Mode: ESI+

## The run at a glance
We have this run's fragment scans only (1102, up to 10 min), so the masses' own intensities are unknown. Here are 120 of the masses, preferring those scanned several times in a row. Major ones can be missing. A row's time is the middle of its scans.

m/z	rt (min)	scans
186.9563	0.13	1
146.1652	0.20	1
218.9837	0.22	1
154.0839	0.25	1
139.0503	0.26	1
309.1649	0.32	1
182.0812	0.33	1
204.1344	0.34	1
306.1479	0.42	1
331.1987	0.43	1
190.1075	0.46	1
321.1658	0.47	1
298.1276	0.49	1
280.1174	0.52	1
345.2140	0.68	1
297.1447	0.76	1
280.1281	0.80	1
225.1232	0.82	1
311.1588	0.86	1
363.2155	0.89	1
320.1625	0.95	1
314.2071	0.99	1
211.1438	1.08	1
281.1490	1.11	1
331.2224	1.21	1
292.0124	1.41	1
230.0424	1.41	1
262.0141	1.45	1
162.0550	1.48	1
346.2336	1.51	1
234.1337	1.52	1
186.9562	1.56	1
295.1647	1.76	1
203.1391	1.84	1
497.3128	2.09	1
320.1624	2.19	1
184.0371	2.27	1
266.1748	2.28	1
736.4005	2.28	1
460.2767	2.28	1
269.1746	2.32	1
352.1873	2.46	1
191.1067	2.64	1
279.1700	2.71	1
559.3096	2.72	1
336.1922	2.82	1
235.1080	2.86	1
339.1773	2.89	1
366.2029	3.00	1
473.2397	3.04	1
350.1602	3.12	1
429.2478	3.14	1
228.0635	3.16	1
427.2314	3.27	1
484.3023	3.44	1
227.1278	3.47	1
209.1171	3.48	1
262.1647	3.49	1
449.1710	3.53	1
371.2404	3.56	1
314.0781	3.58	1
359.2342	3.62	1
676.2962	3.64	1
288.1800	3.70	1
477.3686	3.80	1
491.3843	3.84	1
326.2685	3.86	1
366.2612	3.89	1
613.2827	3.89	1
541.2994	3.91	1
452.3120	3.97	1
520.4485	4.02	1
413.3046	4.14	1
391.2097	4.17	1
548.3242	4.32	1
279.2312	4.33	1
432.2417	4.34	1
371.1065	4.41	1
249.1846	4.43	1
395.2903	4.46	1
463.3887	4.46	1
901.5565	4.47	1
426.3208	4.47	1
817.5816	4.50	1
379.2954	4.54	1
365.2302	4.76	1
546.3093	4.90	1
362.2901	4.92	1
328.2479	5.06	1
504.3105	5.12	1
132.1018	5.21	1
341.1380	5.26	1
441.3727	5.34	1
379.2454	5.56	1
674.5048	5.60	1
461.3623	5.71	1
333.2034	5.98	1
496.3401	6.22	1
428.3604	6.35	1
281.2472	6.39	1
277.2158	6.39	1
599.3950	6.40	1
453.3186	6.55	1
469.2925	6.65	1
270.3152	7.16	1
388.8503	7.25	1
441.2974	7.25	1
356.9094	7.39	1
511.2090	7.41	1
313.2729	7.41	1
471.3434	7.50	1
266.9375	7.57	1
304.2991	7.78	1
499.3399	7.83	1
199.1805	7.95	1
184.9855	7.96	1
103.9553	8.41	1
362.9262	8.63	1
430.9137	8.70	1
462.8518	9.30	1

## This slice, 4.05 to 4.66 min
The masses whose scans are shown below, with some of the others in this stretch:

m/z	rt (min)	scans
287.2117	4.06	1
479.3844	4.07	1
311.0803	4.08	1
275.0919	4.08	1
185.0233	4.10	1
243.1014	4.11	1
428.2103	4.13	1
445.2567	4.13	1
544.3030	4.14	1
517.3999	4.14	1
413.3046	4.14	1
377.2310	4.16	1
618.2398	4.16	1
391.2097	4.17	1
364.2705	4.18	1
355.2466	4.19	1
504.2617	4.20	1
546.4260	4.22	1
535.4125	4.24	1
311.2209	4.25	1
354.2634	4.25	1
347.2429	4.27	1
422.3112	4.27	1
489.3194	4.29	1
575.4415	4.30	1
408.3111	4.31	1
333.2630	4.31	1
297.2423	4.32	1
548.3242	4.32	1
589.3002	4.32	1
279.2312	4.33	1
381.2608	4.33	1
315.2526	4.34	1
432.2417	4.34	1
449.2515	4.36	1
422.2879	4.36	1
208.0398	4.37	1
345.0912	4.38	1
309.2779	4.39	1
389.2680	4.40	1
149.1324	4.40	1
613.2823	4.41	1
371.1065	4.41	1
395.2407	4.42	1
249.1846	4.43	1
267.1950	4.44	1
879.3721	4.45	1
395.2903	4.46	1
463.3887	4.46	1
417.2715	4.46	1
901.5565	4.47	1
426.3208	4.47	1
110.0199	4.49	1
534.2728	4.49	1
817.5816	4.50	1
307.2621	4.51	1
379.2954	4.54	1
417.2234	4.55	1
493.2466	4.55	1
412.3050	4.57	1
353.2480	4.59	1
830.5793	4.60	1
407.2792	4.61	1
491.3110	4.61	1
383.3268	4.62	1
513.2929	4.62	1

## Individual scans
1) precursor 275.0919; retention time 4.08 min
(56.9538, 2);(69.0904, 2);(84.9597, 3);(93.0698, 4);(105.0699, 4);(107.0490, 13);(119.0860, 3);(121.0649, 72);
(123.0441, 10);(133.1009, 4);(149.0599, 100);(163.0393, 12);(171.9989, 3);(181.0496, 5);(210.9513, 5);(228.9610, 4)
Tentatively 6'-Hydroxy-O-desmethylangolensin, CC(C(=O)c1c(O)cc(O)cc1O)c1ccc(O)cc1 (C15H14O5, [M+H]+). Likely class: Stilbenes.
Fragment ions: 105.0699 C8H9+; 107.0490 C7H7O+; 121.0649 C8H9O+; 123.0441 C7H7O2+; 149.0599 C9H9O2+; 163.0393 C9H7O3+; 181.0496 C9H9O4+ loss of C6H6O
Ranked candidates for C15H14O5 [M+H]+: 6'-Hydroxy-O-desmethylangolensin, CC(C(=O)c1c(O)cc(O)cc1O)c1ccc(O)cc1, p=62%; 5'-Hydroxy-O-desmethylangolensin, CC(C(=O)c1cc(O)c(O)cc1O)c1ccc(O)cc1, p=6%; 3'-Hydroxy-O-desmethylangolensin, CC(C(=O)c1ccc(O)c(O)c1O)c1ccc(O)cc1, p=4%; not listed, p=28%

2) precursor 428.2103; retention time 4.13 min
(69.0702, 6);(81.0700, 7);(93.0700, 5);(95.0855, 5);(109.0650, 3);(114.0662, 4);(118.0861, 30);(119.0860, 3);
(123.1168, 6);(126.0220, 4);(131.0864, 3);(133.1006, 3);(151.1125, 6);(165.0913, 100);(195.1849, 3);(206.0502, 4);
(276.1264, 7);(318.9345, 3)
Ion C21H34NO6S+, likely [M+H]+ of C21H33NO6S; structure open. Likely class: Benzopyrans.
Fragment ions: 69.0702 C5H9+; 81.0700 C6H9+; 93.0700 C7H9+; 95.0855 C7H11+; 118.0861 C5H12NO2+; 123.1168 C9H15+; 151.1125 C10H15O+; 165.0913 C10H13O2+; 276.1264 C12H22NO4S+
Ranked candidates for C21H33NO6S [M+H]+: Cc1c(C)c2c(c(C)c1O)CCC(C)(CCCC(C)C(=O)NCCS(=O)(=O)O)O2 (in silico), p=18%; not listed, p=82%

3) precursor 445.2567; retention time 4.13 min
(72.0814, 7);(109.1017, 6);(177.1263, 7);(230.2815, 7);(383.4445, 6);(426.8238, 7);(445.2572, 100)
Best ion formula, uncertain: C24H38NaO6+. A better scan would help confirm this.

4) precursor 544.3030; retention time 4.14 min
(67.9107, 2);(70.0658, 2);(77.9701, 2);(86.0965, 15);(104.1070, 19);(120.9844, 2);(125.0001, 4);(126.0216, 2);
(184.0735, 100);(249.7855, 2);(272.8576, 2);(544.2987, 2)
Formula candidates: C27H47NO8P+ 0.55. Top candidate: [M+H]+ of C27H46NO8P. Assuming C27H47NO8P+: peaks explained: 184.0735 C5H15NO4P+, 125.0001 C2H6O4P+, 104.1070 C5H14NO+, 86.0965 C5H12N+.

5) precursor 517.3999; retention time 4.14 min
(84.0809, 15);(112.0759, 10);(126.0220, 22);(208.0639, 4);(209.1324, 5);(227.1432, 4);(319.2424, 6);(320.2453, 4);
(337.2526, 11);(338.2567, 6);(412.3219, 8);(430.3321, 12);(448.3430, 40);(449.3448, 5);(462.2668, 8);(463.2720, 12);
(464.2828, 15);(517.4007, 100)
By mass alone: 112.0759 C6H10NO+, 84.0809 C5H10N+. Commonly read as 84.0809 (lysine or pipecolate immonium), though other structures fit.

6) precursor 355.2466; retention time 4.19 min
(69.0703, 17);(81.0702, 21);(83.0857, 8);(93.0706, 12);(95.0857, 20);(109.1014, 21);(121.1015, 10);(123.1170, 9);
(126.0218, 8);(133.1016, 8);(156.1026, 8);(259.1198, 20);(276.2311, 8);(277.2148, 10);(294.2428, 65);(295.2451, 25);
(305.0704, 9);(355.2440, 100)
By mass alone: 133.1016 C10H13+, 123.1170 C9H15+, 121.1015 C9H13+, 109.1014 C8H13+, 95.0857 C7H11+, 93.0706 C7H9+, 83.0857 C6H11+, 81.0702 C6H9+, 69.0703 C5H9+.

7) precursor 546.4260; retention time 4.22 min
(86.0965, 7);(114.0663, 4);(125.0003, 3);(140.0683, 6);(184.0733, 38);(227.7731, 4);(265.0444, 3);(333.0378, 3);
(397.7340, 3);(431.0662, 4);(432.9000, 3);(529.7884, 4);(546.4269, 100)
By mass alone: 114.0663 C4H8N3O+, 86.0965 C5H12N+.

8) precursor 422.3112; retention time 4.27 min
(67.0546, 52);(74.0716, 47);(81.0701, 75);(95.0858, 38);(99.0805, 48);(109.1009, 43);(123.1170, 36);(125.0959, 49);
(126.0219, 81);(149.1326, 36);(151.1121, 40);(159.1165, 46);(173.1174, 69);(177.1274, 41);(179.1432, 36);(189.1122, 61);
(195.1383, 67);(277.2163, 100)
Probably MG 18:1;O3, C21H40O7, as [M+NH4]+.
Fragment ions: 67.0546 C5H7+; 81.0701 C6H9+; 95.0858 C7H11+; 99.0805 C6H11O+; 109.1009 C8H13+; 123.1170 C9H15+; 125.0959 C8H13O+; 149.1326 C11H17+; 151.1121 C10H15O+; 159.1165 C12H15+; 173.1174 C9H17O3+; 177.1274 C12H17O+; 179.1432 C12H19O+; 189.1122 C9H17O4+; 195.1383 C12H19O2+; 277.2163 C18H29O2+

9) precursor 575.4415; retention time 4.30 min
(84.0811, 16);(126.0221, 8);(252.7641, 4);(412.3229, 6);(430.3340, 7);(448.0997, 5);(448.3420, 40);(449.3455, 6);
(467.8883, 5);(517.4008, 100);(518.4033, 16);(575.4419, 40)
Formula candidates: C34H59N2O5+ 0.53. Assuming C34H59N2O5+: assigned ions: 517.4008 C31H53N2O4+, 448.3420 C27H46NO4+, 430.3340 C27H44NO3+, 412.3229 C27H42NO2+, 84.0811 C5H10N+.

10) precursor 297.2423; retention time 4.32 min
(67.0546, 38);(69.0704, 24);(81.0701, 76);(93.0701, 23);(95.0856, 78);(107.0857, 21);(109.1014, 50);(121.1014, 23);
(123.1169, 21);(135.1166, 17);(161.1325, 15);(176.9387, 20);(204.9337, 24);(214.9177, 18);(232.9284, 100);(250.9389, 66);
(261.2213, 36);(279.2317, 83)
Composition C18H33O3+; not identified further.
Fragment ions: 67.0546 C5H7+; 69.0704 C5H9+; 81.0701 C6H9+; 93.0701 C7H9+; 95.0856 C7H11+; 107.0857 C8H11+; 109.1014 C8H13+; 121.1014 C9H13+; 123.1169 C9H15+; 135.1166 C10H15+; 161.1325 C12H17+; 261.2213 C18H29O+ loss of 2 H2O; 279.2317 C18H31O2+ loss of H2O

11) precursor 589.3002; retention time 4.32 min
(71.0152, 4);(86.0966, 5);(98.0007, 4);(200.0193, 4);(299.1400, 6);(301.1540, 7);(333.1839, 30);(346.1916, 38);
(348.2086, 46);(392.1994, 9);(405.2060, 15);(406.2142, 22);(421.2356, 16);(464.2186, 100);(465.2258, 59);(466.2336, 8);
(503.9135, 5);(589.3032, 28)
Ion C33H41N4O6+, likely [M+H]+ of C33H40N4O6; structure open. Likely class: Tetrapyrroles and derivatives.
Fragment ions: 86.0966 C5H12N+; 299.1400 C17H19N2O3+; 301.1540 C17H21N2O3+; 346.1916 C22H24N3O+; 405.2060 C26H29O4+; 464.2186 C26H30N3O5+; 466.2336 C26H32N3O5+; 589.3032 C33H41N4O6+ (precursor)
Ranked candidates for C33H40N4O6 [M+H]+: CC=C1C(=CC2=NC(=Cc3[nH]c(CC4NC(=O)C(CC)=C4C)c(C)c3CCC(=O)O)C(CCC(=O)O)=C2C)NC(=O)C1C (in silico), p=10%; not listed, p=90%

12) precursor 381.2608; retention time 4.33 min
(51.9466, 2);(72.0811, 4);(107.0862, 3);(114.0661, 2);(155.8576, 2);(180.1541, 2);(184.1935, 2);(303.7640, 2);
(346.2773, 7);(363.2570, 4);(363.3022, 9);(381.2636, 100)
Best ion formula, uncertain: C20H38NaO5+. Another ion of the same compound would help confirm this.

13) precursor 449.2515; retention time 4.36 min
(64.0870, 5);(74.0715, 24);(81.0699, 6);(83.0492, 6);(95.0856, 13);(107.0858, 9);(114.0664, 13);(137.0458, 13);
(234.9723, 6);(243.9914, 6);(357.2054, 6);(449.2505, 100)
Best ion formula, uncertain: C23H38NaO7+. Another ion of the same compound would help confirm this.

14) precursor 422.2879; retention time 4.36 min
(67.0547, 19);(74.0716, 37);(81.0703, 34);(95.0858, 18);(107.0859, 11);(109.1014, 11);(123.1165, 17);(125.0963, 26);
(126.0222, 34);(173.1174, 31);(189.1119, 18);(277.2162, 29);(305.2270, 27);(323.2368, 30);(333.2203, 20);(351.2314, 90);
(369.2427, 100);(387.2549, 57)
Tentatively 3a-7,12-diketo-cholanic-acid, CC(CCC(=O)O)C1CCC2C3C(=O)CC4CC(O)CCC4(C)C3CC(=O)C12C or a related isomer (C24H36O5, [M+NH4]+). A better scan would help confirm this.
Fragment ions: 67.0547 C5H7+; 81.0703 C6H9+; 95.0858 C7H11+; 107.0859 C8H11+; 109.1014 C8H13+; 123.1165 C9H15+; 125.0963 C8H13O+; 173.1174 C9H17O3+; 189.1119 C9H17O4+; 277.2162 C18H29O2+; 305.2270 C23H29+; 323.2368 C23H31O+; 333.2203 C24H29O+; 351.2314 C24H31O2+; 369.2427 C24H33O3+ loss of 2 H2O + NH3; 387.2549 C24H35O4+ loss of H2O + NH3
Ranked candidates for C24H36O5 [M+NH4]+: 3a-7,12-diketo-cholanic-acid, CC(CCC(=O)O)C1CCC2C3C(=O)CC4CC(O)CCC4(C)C3CC(=O)C12C, p=33%; not listed, p=67%

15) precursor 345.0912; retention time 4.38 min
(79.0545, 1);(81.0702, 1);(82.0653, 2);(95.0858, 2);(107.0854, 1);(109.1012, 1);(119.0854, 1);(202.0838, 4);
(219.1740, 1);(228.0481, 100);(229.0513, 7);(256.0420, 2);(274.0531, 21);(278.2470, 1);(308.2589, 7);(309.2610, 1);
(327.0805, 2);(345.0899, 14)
Ion C17H17N2O4S+, likely [M+H]+ of C17H16N2O4S; structure open. A better scan would help confirm this.
Fragment ions: 228.0481 C13H10NOS+; 274.0531 C14H12NO3S+ loss of C3H5NO; 345.0899 C17H17N2O4S+ (precursor)

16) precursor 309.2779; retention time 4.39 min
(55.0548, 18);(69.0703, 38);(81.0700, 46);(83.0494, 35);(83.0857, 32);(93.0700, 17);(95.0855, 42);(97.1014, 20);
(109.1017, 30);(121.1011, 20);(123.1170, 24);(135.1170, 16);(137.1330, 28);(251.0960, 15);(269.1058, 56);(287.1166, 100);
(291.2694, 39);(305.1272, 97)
Ion C20H37O2+, likely [M+H]+ of C20H36O2; structure open.
Fragment ions: 55.0548 C4H7+; 69.0703 C5H9+; 81.0700 C6H9+; 83.0494 C5H7O+; 83.0857 C6H11+; 93.0700 C7H9+; 95.0855 C7H11+; 97.1014 C7H13+; 109.1017 C8H13+; 121.1011 C9H13+; 123.1170 C9H15+; 135.1170 C10H15+; 137.1330 C10H17+; 291.2694 C20H35O+ loss of H2O

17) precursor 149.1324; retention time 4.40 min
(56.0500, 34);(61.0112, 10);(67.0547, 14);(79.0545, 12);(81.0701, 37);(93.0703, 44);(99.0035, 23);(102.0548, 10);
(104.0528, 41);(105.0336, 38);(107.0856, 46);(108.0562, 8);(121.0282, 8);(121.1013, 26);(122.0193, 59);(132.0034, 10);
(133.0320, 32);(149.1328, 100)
Composition C11H17+; not identified further.

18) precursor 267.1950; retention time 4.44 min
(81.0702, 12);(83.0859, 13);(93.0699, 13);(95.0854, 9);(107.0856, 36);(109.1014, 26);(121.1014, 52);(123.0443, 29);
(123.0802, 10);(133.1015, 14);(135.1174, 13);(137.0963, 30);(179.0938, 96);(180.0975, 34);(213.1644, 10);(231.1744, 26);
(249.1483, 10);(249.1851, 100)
Ion C16H27O3+, likely [M+H]+ of C16H26O3; structure open.
Fragment ions: 81.0702 C6H9+; 83.0859 C6H11+; 93.0699 C7H9+; 95.0854 C7H11+; 107.0856 C8H11+; 109.1014 C8H13+; 121.1014 C9H13+; 123.0443 C7H7O2+; 123.0802 C8H11O+; 133.1015 C10H13+; 135.1174 C10H15+; 137.0963 C9H13O+; 213.1644 C16H21+ loss of 3 H2O; 231.1744 C16H23O+ loss of 2 H2O; 249.1851 C16H25O2+ loss of H2O
Ranked candidates for C16H26O3 [M+H]+: 5-Butyl-2-furanoctanoic acid, CCCCc1ccc(CCCCCCCC(=O)O)o1, p=30%; 3,4-Dimethyl-5-propyl-2-furanheptanoic acid, CCCc1oc(CCCCCCC(=O)O)c(C)c1C, p=8%; not listed, p=62%

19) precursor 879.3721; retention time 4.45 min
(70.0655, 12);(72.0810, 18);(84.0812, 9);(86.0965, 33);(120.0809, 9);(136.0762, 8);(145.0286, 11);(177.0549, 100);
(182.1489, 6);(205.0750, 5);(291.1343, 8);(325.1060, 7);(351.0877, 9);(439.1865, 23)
By mass alone: 136.0762 C8H10NO+, 120.0809 C8H10N+, 86.0965 C5H12N+, 84.0812 C5H10N+, 72.0810 C4H10N+, 70.0655 C4H8N+. Commonly read as 86.0965 (leucine or isoleucine immonium), though other structures fit.

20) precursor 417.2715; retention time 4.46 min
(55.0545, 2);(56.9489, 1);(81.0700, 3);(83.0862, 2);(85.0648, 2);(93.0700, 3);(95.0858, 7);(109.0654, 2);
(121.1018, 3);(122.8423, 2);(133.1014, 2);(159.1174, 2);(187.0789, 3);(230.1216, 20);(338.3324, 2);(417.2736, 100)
Composition C22H38N2NaO4+; not identified further. Another ion of the same compound would help confirm this.

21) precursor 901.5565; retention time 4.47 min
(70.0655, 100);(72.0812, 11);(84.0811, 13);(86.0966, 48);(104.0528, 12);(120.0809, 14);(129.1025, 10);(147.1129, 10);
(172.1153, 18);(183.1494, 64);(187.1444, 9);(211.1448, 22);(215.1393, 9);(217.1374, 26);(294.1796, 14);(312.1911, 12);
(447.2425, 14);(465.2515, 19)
By mass alone: 147.1129 C6H15N2O2+, 129.1025 C6H13N2O+, 120.0809 C8H10N+, 86.0966 C5H12N+, 84.0811 C5H10N+, 72.0812 C4H10N+, 70.0655 C4H8N+. Commonly read as 86.0966 (leucine or isoleucine immonium), 70.0655 (proline immonium), though other structures fit.

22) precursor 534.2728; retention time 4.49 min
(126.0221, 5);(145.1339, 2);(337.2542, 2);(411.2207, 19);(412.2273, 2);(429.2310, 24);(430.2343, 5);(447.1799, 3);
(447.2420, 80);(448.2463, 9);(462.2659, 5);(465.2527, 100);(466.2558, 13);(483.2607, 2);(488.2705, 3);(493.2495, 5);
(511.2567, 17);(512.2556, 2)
Formula candidates: C25H44NO9S+ 0.46.

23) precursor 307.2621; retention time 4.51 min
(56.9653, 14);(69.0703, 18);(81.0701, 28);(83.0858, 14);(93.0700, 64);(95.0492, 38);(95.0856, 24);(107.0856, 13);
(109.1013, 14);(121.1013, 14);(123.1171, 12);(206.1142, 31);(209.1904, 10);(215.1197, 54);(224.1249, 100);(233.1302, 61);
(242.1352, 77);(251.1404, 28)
Best ion formula, uncertain: C20H35O2+. Much of the strong signal is not assigned to this ion.

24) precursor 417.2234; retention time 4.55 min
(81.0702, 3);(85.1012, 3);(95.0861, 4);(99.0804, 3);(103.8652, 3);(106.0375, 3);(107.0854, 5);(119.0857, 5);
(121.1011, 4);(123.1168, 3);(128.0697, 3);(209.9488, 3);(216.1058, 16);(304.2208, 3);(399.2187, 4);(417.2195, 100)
By mass alone: 123.1168 C9H15+, 121.1011 C9H13+, 119.0857 C9H11+, 107.0854 C8H11+, 95.0861 C7H11+, 85.1012 C6H13+, 81.0702 C6H9+.

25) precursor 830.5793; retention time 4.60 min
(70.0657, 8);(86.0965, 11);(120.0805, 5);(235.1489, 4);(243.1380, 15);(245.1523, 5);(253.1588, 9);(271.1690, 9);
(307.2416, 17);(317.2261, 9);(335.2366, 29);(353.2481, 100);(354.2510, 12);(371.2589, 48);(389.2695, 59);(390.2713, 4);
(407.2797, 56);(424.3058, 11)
Likely 7-Ketodeoxycholic acid, CC(CCC(=O)O)C1CCC2C3C(=O)CC4CC(O)CCC4(C)C3CC(O)C12C or a close isomer (C24H38O5, [2M+NH4]+). Another ion of the same compound would help confirm this.
Fragment ions: 70.0657 C4H8N+; 86.0965 C5H12N+; 120.0805 C8H10N+; 235.1489 C18H19+; 243.1380 C16H19O2+; 253.1588 C18H21O+; 271.1690 C18H23O2+; 307.2416 C23H31+; 317.2261 C24H29+; 335.2366 C24H31O+; 353.2481 C24H33O2+; 371.2589 C24H35O3+; 389.2695 C24H37O4+; 407.2797 C24H39O5+; 424.3058 C24H42NO5+

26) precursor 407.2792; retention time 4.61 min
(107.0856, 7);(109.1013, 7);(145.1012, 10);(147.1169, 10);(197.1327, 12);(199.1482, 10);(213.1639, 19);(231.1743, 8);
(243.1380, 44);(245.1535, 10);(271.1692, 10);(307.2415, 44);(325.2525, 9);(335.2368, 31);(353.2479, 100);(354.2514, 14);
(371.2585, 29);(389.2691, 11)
Elutes with scan 25, and the two masses fit one molecule, C24H38O5, as [2M+NH4]+ there and [M+H]+ here. From this scan alone: Putatively 3-alpha-7-beta-12-keto (C24H38O5, [M+H]+): C12CCC(C(C)CCC(=O)O)C1(C)C(=O)CC1C2C(O)CC2CC(O)CCC21C. Compound class: Steroids and steroid derivatives.
Fragment ions: 107.0856 C8H11+; 109.1013 C8H13+; 145.1012 C11H13+; 147.1169 C11H15+; 197.1327 C15H17+; 199.1482 C15H19+; 213.1639 C16H21+; 231.1743 C16H23O+; 245.1535 C16H21O2+; 307.2415 C23H31+; 325.2525 C23H33O+; 335.2368 C24H31O+; 353.2479 C24H33O2+ loss of 3 H2O; 371.2585 C24H35O3+ loss of 2 H2O; 389.2691 C24H37O4+ loss of H2O

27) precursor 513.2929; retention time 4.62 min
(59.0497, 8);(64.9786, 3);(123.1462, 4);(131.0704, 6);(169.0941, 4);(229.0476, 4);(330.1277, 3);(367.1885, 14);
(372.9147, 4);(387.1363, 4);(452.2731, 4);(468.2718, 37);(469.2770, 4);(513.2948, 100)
Best ion formula, uncertain: C27H42N2NaO6+. Another ion of the same compound would help confirm this.
Fragment ions: 59.0497 C3H7O+; 131.0704 C6H11O3+; 169.0941 C6H14N2NaO2+; 229.0476 C11H10NaO4+; 468.2718 C26H39NNaO5+ loss of CH3NO; 513.2948 C27H42N2NaO6+ (precursor)

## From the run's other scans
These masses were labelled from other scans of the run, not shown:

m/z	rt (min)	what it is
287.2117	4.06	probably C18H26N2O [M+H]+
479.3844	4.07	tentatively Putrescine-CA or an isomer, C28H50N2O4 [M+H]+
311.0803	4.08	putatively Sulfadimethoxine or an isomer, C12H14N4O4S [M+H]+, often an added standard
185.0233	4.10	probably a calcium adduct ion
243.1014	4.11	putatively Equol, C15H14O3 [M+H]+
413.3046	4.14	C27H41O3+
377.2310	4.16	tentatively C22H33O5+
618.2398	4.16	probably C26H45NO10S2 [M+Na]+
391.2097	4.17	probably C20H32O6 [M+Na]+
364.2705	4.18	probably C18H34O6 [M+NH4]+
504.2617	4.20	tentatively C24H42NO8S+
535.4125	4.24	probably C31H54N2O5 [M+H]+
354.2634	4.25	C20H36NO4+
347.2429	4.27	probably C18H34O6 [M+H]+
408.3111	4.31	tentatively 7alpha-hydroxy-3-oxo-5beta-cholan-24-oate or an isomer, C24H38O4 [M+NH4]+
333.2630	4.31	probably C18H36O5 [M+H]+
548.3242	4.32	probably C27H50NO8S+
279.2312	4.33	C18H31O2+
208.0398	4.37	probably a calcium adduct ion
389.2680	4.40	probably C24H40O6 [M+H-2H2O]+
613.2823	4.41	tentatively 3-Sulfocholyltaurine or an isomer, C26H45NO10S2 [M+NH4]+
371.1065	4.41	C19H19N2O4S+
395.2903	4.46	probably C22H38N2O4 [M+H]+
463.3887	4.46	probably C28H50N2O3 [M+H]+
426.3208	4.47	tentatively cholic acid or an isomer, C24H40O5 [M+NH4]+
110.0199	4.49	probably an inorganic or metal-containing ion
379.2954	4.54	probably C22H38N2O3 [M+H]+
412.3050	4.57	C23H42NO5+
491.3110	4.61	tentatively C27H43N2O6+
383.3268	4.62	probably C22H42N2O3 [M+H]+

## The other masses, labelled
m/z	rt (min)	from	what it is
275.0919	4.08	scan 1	tentatively 6'-Hydroxy-O-desmethylangolensin, C15H14O5 [M+H]+
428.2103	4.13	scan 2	probably C21H33NO6S [M+H]+
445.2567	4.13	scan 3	tentatively C24H38NaO6+
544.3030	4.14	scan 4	unknown
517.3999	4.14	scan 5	unknown
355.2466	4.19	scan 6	unknown
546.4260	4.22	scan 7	unknown
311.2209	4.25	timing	probably [M+H-2H2O]+ of the molecule that gives 347.2429 (C18H34O6)
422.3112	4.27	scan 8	likely MG 18:1;O3, C21H40O7 [M+NH4]+
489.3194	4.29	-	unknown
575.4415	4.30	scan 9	unknown
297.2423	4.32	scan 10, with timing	probably [M+H-2H2O]+ of the molecule that gives 333.2630 (C18H36O5)
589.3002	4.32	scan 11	probably C33H40N4O6 [M+H]+
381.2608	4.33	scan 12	tentatively C20H38NaO5+
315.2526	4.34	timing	probably [M+H-H2O]+ of the molecule that gives 333.2630 (C18H36O5)
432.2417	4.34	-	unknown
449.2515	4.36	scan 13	tentatively C23H38NaO7+
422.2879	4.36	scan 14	tentatively 3a-7,12-diketo-cholanic-acid or an isomer, C24H36O5 [M+NH4]+
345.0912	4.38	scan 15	probably C17H16N2O4S [M+H]+
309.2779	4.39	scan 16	probably C20H36O2 [M+H]+
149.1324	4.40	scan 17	probably C11H17+
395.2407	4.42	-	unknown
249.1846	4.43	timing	probably [M+H-H2O]+ of the molecule that gives 267.1950 (C16H26O3)
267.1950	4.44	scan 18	probably C16H26O3 [M+H]+
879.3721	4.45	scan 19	unknown
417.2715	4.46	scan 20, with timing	probably [M+Na]+ of the molecule that gives 395.2903 (C22H38N2O4)
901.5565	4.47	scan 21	unknown
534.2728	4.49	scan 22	unknown
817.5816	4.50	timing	probably [2M+H]+ of the molecule that gives 426.3208 (tentatively cholic acid or an isomer)
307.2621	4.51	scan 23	tentatively C20H35O2+ (the spectrum may be mixed)
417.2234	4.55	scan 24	unknown
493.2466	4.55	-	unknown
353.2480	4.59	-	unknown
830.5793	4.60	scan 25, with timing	likely 7-Ketodeoxycholic acid or an isomer, C24H38O5 [2M+NH4]+, though it may just be [2M+NH4]+ of the molecule that gives 407.2792 (putatively 3-alpha-7-beta-12-keto)
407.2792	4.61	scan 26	putatively 3-alpha-7-beta-12-keto, C24H38O5 [M+H]+
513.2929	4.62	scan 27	tentatively C27H42N2NaO6+

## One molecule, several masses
- At 4.27 min, 2 masses probably come from one molecule, C18H34O6: 347.2429 [M+H]+ and 311.2209 [M+H-2H2O]+.
- At 4.31 min, 3 masses probably come from one molecule, C18H36O5: 333.2630 [M+H]+, 315.2526 [M+H-H2O]+ and 297.2423 [M+H-2H2O]+.
- At 4.44 min, 2 masses probably come from one molecule, C16H26O3: 267.1950 [M+H]+ and 249.1846 [M+H-H2O]+.
- At 4.46 min, 2 masses probably come from one molecule, C22H38N2O4: 395.2903 [M+H]+ and 417.2715 [M+Na]+.
- At 4.47 min, 2 masses probably come from one molecule, tentatively cholic acid or an isomer (C24H40O5): 426.3208 [M+NH4]+ and 817.5816 [2M+H]+.